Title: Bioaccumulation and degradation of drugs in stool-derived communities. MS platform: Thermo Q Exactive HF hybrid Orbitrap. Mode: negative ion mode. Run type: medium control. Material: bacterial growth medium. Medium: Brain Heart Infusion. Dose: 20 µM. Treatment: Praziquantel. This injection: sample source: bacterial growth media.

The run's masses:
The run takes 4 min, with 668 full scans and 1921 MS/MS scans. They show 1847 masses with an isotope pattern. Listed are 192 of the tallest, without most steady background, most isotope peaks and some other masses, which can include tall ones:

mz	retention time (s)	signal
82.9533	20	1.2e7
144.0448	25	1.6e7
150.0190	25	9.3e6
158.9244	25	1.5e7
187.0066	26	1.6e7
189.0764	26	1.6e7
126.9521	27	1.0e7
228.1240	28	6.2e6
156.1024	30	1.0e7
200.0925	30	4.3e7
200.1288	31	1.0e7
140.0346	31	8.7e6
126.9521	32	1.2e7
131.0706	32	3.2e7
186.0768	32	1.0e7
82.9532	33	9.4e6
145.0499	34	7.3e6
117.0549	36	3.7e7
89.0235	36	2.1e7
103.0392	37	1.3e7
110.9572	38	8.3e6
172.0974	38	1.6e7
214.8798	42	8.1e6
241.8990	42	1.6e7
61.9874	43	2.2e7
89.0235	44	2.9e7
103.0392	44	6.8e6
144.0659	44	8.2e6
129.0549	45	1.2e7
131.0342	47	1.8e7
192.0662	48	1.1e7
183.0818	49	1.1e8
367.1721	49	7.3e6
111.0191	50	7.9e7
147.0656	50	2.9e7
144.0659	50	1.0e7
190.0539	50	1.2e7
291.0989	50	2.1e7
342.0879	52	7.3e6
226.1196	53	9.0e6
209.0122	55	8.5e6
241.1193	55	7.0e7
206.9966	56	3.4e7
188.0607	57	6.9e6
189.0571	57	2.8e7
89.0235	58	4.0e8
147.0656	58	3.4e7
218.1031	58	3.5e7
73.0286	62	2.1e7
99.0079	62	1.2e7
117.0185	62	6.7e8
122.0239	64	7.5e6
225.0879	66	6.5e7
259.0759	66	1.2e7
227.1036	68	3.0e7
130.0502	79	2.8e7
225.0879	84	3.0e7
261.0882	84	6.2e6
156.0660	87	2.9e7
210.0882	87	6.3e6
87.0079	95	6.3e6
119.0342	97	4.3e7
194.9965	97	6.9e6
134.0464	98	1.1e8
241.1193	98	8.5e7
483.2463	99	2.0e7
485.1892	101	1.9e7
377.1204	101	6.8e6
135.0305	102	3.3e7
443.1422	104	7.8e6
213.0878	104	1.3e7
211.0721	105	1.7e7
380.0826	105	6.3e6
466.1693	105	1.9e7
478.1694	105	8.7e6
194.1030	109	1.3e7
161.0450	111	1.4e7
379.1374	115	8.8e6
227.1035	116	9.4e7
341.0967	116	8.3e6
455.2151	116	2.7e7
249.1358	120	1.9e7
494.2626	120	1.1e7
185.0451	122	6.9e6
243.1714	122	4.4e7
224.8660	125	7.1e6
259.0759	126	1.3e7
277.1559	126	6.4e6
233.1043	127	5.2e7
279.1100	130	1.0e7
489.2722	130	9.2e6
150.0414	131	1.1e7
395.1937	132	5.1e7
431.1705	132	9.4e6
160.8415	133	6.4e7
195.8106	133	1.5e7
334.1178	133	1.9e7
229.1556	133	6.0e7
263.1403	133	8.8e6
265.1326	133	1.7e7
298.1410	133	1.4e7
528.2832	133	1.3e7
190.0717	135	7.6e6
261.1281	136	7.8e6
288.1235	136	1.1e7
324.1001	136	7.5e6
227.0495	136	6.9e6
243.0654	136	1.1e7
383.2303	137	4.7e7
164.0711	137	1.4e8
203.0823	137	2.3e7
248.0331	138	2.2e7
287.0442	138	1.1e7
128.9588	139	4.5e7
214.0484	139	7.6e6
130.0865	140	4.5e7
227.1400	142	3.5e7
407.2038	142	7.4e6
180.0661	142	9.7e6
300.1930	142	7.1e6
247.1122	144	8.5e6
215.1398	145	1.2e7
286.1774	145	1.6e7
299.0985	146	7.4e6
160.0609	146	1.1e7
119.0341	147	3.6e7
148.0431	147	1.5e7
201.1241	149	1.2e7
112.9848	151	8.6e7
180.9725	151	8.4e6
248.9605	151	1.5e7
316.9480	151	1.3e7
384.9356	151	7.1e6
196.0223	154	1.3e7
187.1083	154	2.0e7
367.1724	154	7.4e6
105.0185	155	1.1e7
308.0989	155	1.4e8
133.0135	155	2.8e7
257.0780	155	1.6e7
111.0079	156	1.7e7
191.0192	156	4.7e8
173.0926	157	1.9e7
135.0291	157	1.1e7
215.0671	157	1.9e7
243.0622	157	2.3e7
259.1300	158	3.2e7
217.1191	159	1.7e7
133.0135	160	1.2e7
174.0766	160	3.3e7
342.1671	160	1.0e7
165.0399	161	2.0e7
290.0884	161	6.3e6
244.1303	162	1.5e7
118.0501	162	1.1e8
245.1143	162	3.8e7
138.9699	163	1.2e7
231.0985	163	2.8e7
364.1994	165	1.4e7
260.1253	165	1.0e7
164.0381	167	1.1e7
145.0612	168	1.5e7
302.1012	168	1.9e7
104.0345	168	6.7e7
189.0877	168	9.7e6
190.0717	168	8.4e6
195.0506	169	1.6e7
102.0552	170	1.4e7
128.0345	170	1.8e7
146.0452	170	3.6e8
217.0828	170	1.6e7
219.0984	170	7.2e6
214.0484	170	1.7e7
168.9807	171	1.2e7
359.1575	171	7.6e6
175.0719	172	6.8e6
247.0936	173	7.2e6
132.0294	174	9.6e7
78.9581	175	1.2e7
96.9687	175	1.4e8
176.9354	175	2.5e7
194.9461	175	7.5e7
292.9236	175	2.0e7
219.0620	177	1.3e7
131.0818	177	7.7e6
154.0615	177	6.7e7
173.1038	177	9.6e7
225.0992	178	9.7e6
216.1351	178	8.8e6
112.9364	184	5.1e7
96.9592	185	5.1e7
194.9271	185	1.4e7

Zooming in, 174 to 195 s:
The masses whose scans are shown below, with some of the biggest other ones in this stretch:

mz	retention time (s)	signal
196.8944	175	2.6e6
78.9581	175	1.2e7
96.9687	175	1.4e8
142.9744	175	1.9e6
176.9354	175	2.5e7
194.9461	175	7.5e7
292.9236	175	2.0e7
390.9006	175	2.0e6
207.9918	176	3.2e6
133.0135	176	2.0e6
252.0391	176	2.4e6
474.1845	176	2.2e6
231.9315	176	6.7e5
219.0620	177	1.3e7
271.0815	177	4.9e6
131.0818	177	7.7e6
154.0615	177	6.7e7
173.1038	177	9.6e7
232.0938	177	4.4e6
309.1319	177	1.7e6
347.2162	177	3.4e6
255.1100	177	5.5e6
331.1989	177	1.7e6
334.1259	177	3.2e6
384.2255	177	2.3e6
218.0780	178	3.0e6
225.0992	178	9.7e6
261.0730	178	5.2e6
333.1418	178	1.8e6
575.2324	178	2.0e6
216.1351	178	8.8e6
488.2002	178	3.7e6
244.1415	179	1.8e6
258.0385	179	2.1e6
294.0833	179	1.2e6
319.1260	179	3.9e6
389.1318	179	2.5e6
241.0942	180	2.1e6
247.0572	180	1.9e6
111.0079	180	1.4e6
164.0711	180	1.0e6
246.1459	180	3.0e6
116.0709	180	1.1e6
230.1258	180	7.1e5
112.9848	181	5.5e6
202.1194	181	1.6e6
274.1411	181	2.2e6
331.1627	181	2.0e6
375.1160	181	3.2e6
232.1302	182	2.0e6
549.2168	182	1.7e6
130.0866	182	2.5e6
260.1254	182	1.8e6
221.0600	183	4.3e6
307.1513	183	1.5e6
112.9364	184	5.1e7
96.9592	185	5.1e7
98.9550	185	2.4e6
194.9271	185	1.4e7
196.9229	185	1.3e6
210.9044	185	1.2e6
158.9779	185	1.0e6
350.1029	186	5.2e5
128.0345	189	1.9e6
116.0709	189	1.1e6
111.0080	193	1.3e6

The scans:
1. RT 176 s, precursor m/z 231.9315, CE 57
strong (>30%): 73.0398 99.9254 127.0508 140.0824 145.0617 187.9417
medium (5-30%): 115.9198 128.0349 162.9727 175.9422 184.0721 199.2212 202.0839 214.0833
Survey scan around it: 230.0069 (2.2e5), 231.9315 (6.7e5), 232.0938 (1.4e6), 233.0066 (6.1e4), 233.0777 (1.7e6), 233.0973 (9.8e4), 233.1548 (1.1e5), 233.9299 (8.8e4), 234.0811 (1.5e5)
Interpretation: Likely inorganic or metal-containing ion. This scan alone may not settle the call. (p = 0.78) The spectrum may be mixed.

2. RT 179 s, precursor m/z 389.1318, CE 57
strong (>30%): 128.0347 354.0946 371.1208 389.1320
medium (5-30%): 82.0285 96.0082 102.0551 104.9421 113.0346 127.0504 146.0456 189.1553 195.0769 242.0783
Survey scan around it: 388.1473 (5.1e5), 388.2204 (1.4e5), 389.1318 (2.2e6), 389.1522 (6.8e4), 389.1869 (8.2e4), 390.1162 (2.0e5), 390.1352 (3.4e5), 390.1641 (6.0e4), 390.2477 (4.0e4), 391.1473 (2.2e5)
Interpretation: [M-H]- of C14H22N4O9; a weak lead is Asp-Gln-Glu, NC(=O)CCC(NC(=O)C(N)CC(=O)O)C(=O)NC(CCC(=O)O)C(=O)O or something close to it. (p = 0.58). Likely class: Polypeptides.
Peak formulas, by exact mass: 389.1320 C14H21N4O9- (precursor); 371.1208 C14H19N4O8-; 354.0946 C14H16N3O8-; 195.0769 C9H11N2O3-; 146.0456 C5H8NO4-; 128.0347 C5H6NO3-; 127.0504 C5H7N2O2-; 113.0346 C4H5N2O2-; 102.0551 C4H8NO2-; 96.0082 C4H2NO2-; 82.0285 C4H4NO-

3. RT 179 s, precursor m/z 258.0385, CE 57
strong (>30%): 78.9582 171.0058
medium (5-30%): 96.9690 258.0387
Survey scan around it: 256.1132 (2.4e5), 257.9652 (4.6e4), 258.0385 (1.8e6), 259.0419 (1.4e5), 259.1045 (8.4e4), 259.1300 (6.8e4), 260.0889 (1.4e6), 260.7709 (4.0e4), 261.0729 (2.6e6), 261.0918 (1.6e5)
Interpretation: Ion C6H13NO8P-, likely [M-H]- of C6H14NO8P; structure open. (p = 0.94).
Chance of each structure for C6H14NO8P [M-H]-: glycero-3-phosphoserine, NC(COP(=O)(O)OCC(O)CO)C(=O)O 0.22; Glucosamine-1P, NC1C(OP(=O)(O)O)OC(CO)C(O)C1O 0.08; other 0.70
Peak formulas, by exact mass: 258.0387 C6H13NO8P- (precursor); 171.0058 C3H8O6P-; 96.9690 H2O4P-; 78.9582 O3P-

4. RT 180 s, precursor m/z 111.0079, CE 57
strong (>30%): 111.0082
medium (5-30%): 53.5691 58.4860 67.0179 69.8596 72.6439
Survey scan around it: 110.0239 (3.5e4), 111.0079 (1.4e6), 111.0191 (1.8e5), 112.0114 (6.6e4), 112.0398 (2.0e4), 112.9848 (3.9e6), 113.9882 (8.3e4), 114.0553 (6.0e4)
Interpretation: Composition C5H3O3-; not identified further. This scan alone may not settle the call.

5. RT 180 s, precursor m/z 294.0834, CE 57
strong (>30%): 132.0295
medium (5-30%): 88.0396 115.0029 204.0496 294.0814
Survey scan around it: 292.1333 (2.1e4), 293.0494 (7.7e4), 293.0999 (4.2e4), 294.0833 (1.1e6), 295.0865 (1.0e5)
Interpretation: [M-H]- of C10H17NO9; best candidate, uncertain: O=C(O)CC(NCC(=O)C(O)C(O)C(O)CO)C(=O)O. (p = 0.52). Likely class: Carboxylic acids and derivatives.
Chance of each structure for C10H17NO9 [M-H]-: O=C(O)CC(NCC(=O)C(O)C(O)C(O)CO)C(=O)O 0.52; O=C(O)CC(NCC1(O)OC(CO)C(O)C1O)C(=O)O 0.04; other 0.44
Peak formulas, by exact mass: 294.0814 C10H16NO9- (precursor); 204.0496 C7H10NO6-; 132.0295 C4H6NO4-; 115.0029 C4H3O4-; 88.0396 C3H6NO2-

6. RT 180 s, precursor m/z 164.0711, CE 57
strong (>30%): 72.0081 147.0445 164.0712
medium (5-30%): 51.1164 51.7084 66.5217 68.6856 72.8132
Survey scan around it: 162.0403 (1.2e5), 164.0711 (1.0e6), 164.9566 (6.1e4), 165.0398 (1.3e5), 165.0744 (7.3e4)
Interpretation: [M-H]- of C9H11NO2: Phenylalanine, NC(Cc1ccccc1)C(=O)O. (p = 0.97). Likely class: Carboxylic acids and derivatives.
Chance of each structure for C9H11NO2 [M-H]-: Phenylalanine, NC(Cc1ccccc1)C(=O)O 0.97; other 0.03
Peak formulas, by exact mass: 164.0712 C9H10NO2- (precursor); 147.0445 C9H7O2-; 72.0081 C2H2NO2-

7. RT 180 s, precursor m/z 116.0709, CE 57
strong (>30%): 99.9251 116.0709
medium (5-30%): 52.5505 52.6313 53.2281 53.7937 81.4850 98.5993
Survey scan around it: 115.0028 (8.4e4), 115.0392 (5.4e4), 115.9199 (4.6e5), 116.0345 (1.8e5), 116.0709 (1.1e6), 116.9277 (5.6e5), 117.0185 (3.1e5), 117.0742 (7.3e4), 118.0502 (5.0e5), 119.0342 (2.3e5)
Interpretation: Tentative composition C5H10NO2-. This scan alone may not settle the call.

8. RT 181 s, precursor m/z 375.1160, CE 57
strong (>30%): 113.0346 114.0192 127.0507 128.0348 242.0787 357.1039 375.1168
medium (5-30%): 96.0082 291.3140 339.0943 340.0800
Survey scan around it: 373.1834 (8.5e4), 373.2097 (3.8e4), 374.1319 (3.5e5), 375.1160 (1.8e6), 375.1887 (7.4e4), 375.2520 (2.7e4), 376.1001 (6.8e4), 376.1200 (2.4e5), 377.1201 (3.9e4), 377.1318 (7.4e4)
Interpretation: [M-H]- of C13H20N4O9; probably Asp-Glu-Asn, NC(=O)CC(NC(=O)C(CCC(=O)O)NC(=O)C(N)CC(=O)O)C(=O)O or a near isomer. (p = 0.73). Likely class: Polypeptides.
Peak formulas, by exact mass: 375.1168 C13H19N4O9- (precursor); 357.1039 C13H17N4O8-; 339.0943 C13H15N4O7-; 128.0348 C5H6NO3-; 127.0507 C5H7N2O2-; 114.0192 C4H4NO3-; 113.0346 C4H5N2O2-; 96.0082 C4H2NO2-

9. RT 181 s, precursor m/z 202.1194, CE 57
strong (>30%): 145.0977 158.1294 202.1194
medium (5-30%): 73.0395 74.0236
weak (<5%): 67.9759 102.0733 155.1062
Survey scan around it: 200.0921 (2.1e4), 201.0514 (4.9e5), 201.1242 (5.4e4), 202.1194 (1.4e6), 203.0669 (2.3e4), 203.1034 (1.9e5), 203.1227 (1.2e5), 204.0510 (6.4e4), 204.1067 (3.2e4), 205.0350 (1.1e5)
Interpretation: [M-H]- of C8H17N3O3; probably GK dipeptide, NCCCCC(NC(=O)CN)C(=O)O or a near isomer. (p = 0.72). Likely class: Carboxylic acids and derivatives.
Peak formulas, by exact mass: 202.1194 C8H16N3O3- (precursor); 158.1294 C7H16N3O-; 145.0977 C6H13N2O2-; 74.0236 C2H4NO2-; 73.0395 C2H5N2O-

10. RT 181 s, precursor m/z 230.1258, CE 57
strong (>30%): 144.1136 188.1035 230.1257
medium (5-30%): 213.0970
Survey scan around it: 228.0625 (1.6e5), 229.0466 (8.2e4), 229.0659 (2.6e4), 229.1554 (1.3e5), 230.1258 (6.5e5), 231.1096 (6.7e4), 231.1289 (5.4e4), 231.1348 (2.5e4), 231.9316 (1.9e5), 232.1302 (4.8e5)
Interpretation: Ion C8H16N5O3-, likely [M-H]- of C8H17N5O3; structure open. (p = 1.00). Likely class: Carboxylic acids and derivatives.
Chance of each structure for C8H17N5O3 [M-H]-: Gly-Arg, N=C(N)NCCCC(NC(=O)CN)C(=O)O 0.13; Arginylglycine, N=C(N)NCCCC(N)C(=O)NCC(=O)O 0.11; other 0.76
Peak formulas, by exact mass: 230.1257 C8H16N5O3- (precursor); 213.0970 C8H13N4O3-; 188.1035 C7H14N3O3-; 144.1136 C6H14N3O-

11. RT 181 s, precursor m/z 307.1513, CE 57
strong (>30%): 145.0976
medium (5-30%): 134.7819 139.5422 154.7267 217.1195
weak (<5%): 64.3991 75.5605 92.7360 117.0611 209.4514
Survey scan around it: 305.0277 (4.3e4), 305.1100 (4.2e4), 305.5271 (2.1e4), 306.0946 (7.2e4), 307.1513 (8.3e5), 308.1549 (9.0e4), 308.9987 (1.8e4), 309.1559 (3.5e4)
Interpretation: [M-H]- of C12H24N2O7; a weak lead is fructosyl-lysine, NC(CCCCNCC(=O)C(O)C(O)C(O)CO)C(=O)O or something close to it. (p = 0.62). Likely class: Carboxylic acids and derivatives.
Chance of each structure for C12H24N2O7 [M-H]-: fructosyl-lysine, NC(CCCCNCC(=O)C(O)C(O)C(O)CO)C(=O)O 0.48; NCCCCC(NC1OC(CO)C(O)C(O)C1O)C(=O)O 0.08; e-Fructoselysine, NC(CCCCNCC1(O)OC(CO)C(O)C1O)C(=O)O 0.05; other 0.39
Peak formulas, by exact mass: 217.1195 C9H17N2O4-; 145.0976 C6H13N2O2-

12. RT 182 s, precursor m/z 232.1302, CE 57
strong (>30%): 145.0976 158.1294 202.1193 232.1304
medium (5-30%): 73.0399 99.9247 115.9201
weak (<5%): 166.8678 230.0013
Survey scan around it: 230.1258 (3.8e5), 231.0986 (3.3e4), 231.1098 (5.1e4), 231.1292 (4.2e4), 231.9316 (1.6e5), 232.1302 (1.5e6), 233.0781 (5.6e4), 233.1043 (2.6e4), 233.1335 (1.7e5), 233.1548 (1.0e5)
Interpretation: [M-H]- of C9H19N3O4; a weak lead is Seryl-lysine, NCCCCC(NC(=O)C(N)CO)C(=O)O or something close to it. (p = 0.69). Likely class: Carboxylic acids and derivatives.
Peak formulas, by exact mass: 232.1304 C9H18N3O4- (precursor); 202.1193 C8H16N3O3-; 158.1294 C7H16N3O-; 145.0976 C6H13N2O2-; 73.0399 C2H5N2O-

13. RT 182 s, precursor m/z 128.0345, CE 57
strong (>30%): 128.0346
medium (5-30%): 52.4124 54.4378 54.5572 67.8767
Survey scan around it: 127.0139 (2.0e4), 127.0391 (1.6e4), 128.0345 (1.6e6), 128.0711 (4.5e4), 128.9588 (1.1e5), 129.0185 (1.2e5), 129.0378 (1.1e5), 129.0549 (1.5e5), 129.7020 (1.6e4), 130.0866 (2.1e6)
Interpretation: Tentative composition C5H6NO3-. This scan alone may not settle the call.

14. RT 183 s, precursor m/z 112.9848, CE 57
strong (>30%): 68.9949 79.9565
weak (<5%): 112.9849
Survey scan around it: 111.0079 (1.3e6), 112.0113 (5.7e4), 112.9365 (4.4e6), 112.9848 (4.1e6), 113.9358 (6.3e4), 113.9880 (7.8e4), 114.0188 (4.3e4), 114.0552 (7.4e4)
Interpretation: Likely Trifluoroacetic acid, O=C(O)C(F)(F)F (C2HF3O2, [M-H]-). (p = 0.73) Likely class: Carboxylic acids and derivatives. The spectrum may be mixed.
Chance of each structure for C2HF3O2 [M-H]-: Trifluoroacetic acid, O=C(O)C(F)(F)F 0.73; other 0.27
Peak formulas, by exact mass: 112.9849 C2F3O2- (precursor); 68.9949 CF3-

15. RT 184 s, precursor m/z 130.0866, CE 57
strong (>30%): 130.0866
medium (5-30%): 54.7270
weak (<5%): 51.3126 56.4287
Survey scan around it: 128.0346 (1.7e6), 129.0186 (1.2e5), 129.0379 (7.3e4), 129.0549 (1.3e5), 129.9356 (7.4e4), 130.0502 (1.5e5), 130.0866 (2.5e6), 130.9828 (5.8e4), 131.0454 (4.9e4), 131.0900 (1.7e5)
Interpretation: Tentative composition C6H12NO2-. This scan alone may not settle the call.

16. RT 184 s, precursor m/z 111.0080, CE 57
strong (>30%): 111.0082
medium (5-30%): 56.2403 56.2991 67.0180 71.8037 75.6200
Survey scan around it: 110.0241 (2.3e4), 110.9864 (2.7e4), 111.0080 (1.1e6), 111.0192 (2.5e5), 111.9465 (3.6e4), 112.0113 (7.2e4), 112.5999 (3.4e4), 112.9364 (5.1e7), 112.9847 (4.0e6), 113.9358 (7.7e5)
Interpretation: Composition C5H3O3-; not identified further. This scan alone may not settle the call.

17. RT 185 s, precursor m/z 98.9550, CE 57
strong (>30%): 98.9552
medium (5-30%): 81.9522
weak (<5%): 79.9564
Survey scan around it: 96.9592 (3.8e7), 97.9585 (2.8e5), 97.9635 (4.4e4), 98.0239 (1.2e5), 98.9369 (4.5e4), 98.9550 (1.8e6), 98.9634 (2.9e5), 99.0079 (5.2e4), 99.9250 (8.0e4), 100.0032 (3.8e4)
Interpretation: Likely inorganic or metal-containing ion. This scan alone may not settle the call. (p = 0.78)

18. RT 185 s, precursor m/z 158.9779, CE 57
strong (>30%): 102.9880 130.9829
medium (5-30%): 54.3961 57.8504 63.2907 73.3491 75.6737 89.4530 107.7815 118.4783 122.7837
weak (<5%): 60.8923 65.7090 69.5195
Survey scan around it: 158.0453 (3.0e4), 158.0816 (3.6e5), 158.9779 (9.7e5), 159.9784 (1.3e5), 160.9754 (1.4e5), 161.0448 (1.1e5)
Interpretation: Probably not a sample metabolite as such: magnesium adduct ion, MgC3H3O6-. This scan alone may not settle the call. (p = 0.84)

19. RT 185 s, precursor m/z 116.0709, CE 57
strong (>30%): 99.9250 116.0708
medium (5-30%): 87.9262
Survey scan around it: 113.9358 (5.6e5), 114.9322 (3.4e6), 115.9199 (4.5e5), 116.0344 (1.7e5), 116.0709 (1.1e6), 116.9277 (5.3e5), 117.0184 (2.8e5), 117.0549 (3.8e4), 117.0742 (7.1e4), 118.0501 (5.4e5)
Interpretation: Tentative composition C5H10NO2-. This scan alone may not settle the call.

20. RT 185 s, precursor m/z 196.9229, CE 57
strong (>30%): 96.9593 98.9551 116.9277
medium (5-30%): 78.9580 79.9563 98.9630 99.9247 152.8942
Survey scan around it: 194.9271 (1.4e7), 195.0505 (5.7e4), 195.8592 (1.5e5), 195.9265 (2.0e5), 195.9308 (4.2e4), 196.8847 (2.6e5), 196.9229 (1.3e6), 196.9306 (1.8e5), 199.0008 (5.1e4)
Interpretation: Likely inorganic or metal-containing ion. (p = 0.80)

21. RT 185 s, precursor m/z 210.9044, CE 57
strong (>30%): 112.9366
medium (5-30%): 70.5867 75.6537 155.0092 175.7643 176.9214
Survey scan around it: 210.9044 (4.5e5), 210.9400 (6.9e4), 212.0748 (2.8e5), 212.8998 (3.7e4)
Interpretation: Likely inorganic or metal-containing ion. This scan alone may not settle the call. (p = 0.78)

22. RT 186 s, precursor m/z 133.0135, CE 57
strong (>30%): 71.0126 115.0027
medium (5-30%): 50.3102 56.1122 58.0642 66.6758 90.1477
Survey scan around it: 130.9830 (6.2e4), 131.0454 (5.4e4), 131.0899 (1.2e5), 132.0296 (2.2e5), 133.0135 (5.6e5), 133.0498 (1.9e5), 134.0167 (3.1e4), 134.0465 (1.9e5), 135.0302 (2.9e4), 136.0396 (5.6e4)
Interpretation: Composition C4H5O5-; not identified further. (p = 0.97).
Peak formulas, by exact mass: 115.0027 C4H3O4-; 71.0126 C3H3O2-

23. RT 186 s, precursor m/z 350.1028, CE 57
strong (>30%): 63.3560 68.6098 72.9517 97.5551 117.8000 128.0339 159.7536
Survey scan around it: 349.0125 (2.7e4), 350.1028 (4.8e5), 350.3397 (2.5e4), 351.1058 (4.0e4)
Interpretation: Tentative composition C20H16NO5-. This scan alone may not settle the call. Some main peaks are unassigned, so the spectrum may be mixed.

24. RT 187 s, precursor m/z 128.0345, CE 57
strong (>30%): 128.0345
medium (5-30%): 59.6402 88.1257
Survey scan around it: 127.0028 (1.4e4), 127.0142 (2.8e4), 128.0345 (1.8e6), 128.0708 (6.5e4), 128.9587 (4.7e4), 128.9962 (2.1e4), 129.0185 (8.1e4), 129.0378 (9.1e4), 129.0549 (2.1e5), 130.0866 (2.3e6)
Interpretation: Tentative composition C5H6NO3-. This scan alone may not settle the call.

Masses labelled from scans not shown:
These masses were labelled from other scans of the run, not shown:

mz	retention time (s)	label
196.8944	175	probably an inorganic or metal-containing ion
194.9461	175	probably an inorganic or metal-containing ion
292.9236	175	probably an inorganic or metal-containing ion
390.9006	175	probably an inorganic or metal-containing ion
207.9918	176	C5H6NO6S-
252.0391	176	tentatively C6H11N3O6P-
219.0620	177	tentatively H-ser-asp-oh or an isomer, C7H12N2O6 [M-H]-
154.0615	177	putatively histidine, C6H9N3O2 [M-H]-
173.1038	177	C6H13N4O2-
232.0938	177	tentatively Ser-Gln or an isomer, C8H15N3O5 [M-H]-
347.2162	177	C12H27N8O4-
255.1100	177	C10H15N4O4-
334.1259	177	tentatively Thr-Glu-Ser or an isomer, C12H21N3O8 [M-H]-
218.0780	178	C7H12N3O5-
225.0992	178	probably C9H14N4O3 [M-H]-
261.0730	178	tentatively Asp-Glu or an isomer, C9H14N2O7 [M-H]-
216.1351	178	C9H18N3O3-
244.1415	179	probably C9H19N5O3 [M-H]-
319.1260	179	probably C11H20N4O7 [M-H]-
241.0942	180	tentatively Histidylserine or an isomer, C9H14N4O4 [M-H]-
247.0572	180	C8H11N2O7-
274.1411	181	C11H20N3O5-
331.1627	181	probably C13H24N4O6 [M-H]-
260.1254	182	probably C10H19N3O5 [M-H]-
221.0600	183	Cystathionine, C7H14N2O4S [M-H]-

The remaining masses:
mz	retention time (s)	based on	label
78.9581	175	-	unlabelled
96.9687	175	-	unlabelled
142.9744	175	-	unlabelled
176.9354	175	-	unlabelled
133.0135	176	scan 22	C4H5O5-
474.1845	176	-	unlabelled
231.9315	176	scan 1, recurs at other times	probably an inorganic or metal-containing ion (perhaps background, or a peak's tail)
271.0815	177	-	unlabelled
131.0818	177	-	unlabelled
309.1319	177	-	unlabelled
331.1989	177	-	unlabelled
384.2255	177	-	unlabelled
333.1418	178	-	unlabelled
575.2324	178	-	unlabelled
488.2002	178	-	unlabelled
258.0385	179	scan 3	probably C6H14NO8P [M-H]-
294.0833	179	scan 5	tentatively O=C(O)CC(NCC(=O)C(O)C(O)C(O)CO)C(=O)O, C10H17NO9 [M-H]-
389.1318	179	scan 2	tentatively Asp-Gln-Glu or an isomer, C14H22N4O9 [M-H]-
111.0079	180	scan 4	probably C5H3O3-
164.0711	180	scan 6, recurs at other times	Phenylalanine, C9H11NO2 [M-H]- (perhaps background, or a peak's tail)
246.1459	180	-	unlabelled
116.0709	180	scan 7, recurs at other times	tentatively C5H10NO2- (perhaps background, or a peak's tail)
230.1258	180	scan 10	probably C8H17N5O3 [M-H]-
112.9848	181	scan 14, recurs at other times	likely Trifluoroacetic acid, C2HF3O2 [M-H]- (the spectrum may be mixed), usually a lab contaminant (perhaps background, or a peak's tail)
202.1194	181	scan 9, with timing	likely GK dipeptide or an isomer, C8H17N3O3 [M-H]-, though it may just be an in-source fragment of the molecule that gives 232.1302 (tentatively Seryl-lysine or an isomer)
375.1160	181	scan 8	likely Asp-Glu-Asn or an isomer, C13H20N4O9 [M-H]-
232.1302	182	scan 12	tentatively Seryl-lysine or an isomer, C9H19N3O4 [M-H]-
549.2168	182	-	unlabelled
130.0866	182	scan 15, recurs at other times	tentatively C6H12NO2- (perhaps background, or a peak's tail)
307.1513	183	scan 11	tentatively fructosyl-lysine or an isomer, C12H24N2O7 [M-H]-
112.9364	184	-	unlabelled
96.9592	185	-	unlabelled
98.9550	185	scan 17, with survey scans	probably an isotope peak of 96.9592
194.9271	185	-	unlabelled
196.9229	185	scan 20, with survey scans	probably an isotope peak of 194.9271
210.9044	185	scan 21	probably an inorganic or metal-containing ion
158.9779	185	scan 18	probably a magnesium adduct ion
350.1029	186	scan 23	tentatively C20H16NO5- (the spectrum may be mixed)
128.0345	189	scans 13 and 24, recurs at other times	tentatively C5H6NO3- (perhaps background, or a peak's tail)
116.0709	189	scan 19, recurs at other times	tentatively C5H10NO2- (perhaps background, or a peak's tail)
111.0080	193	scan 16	probably C5H3O3-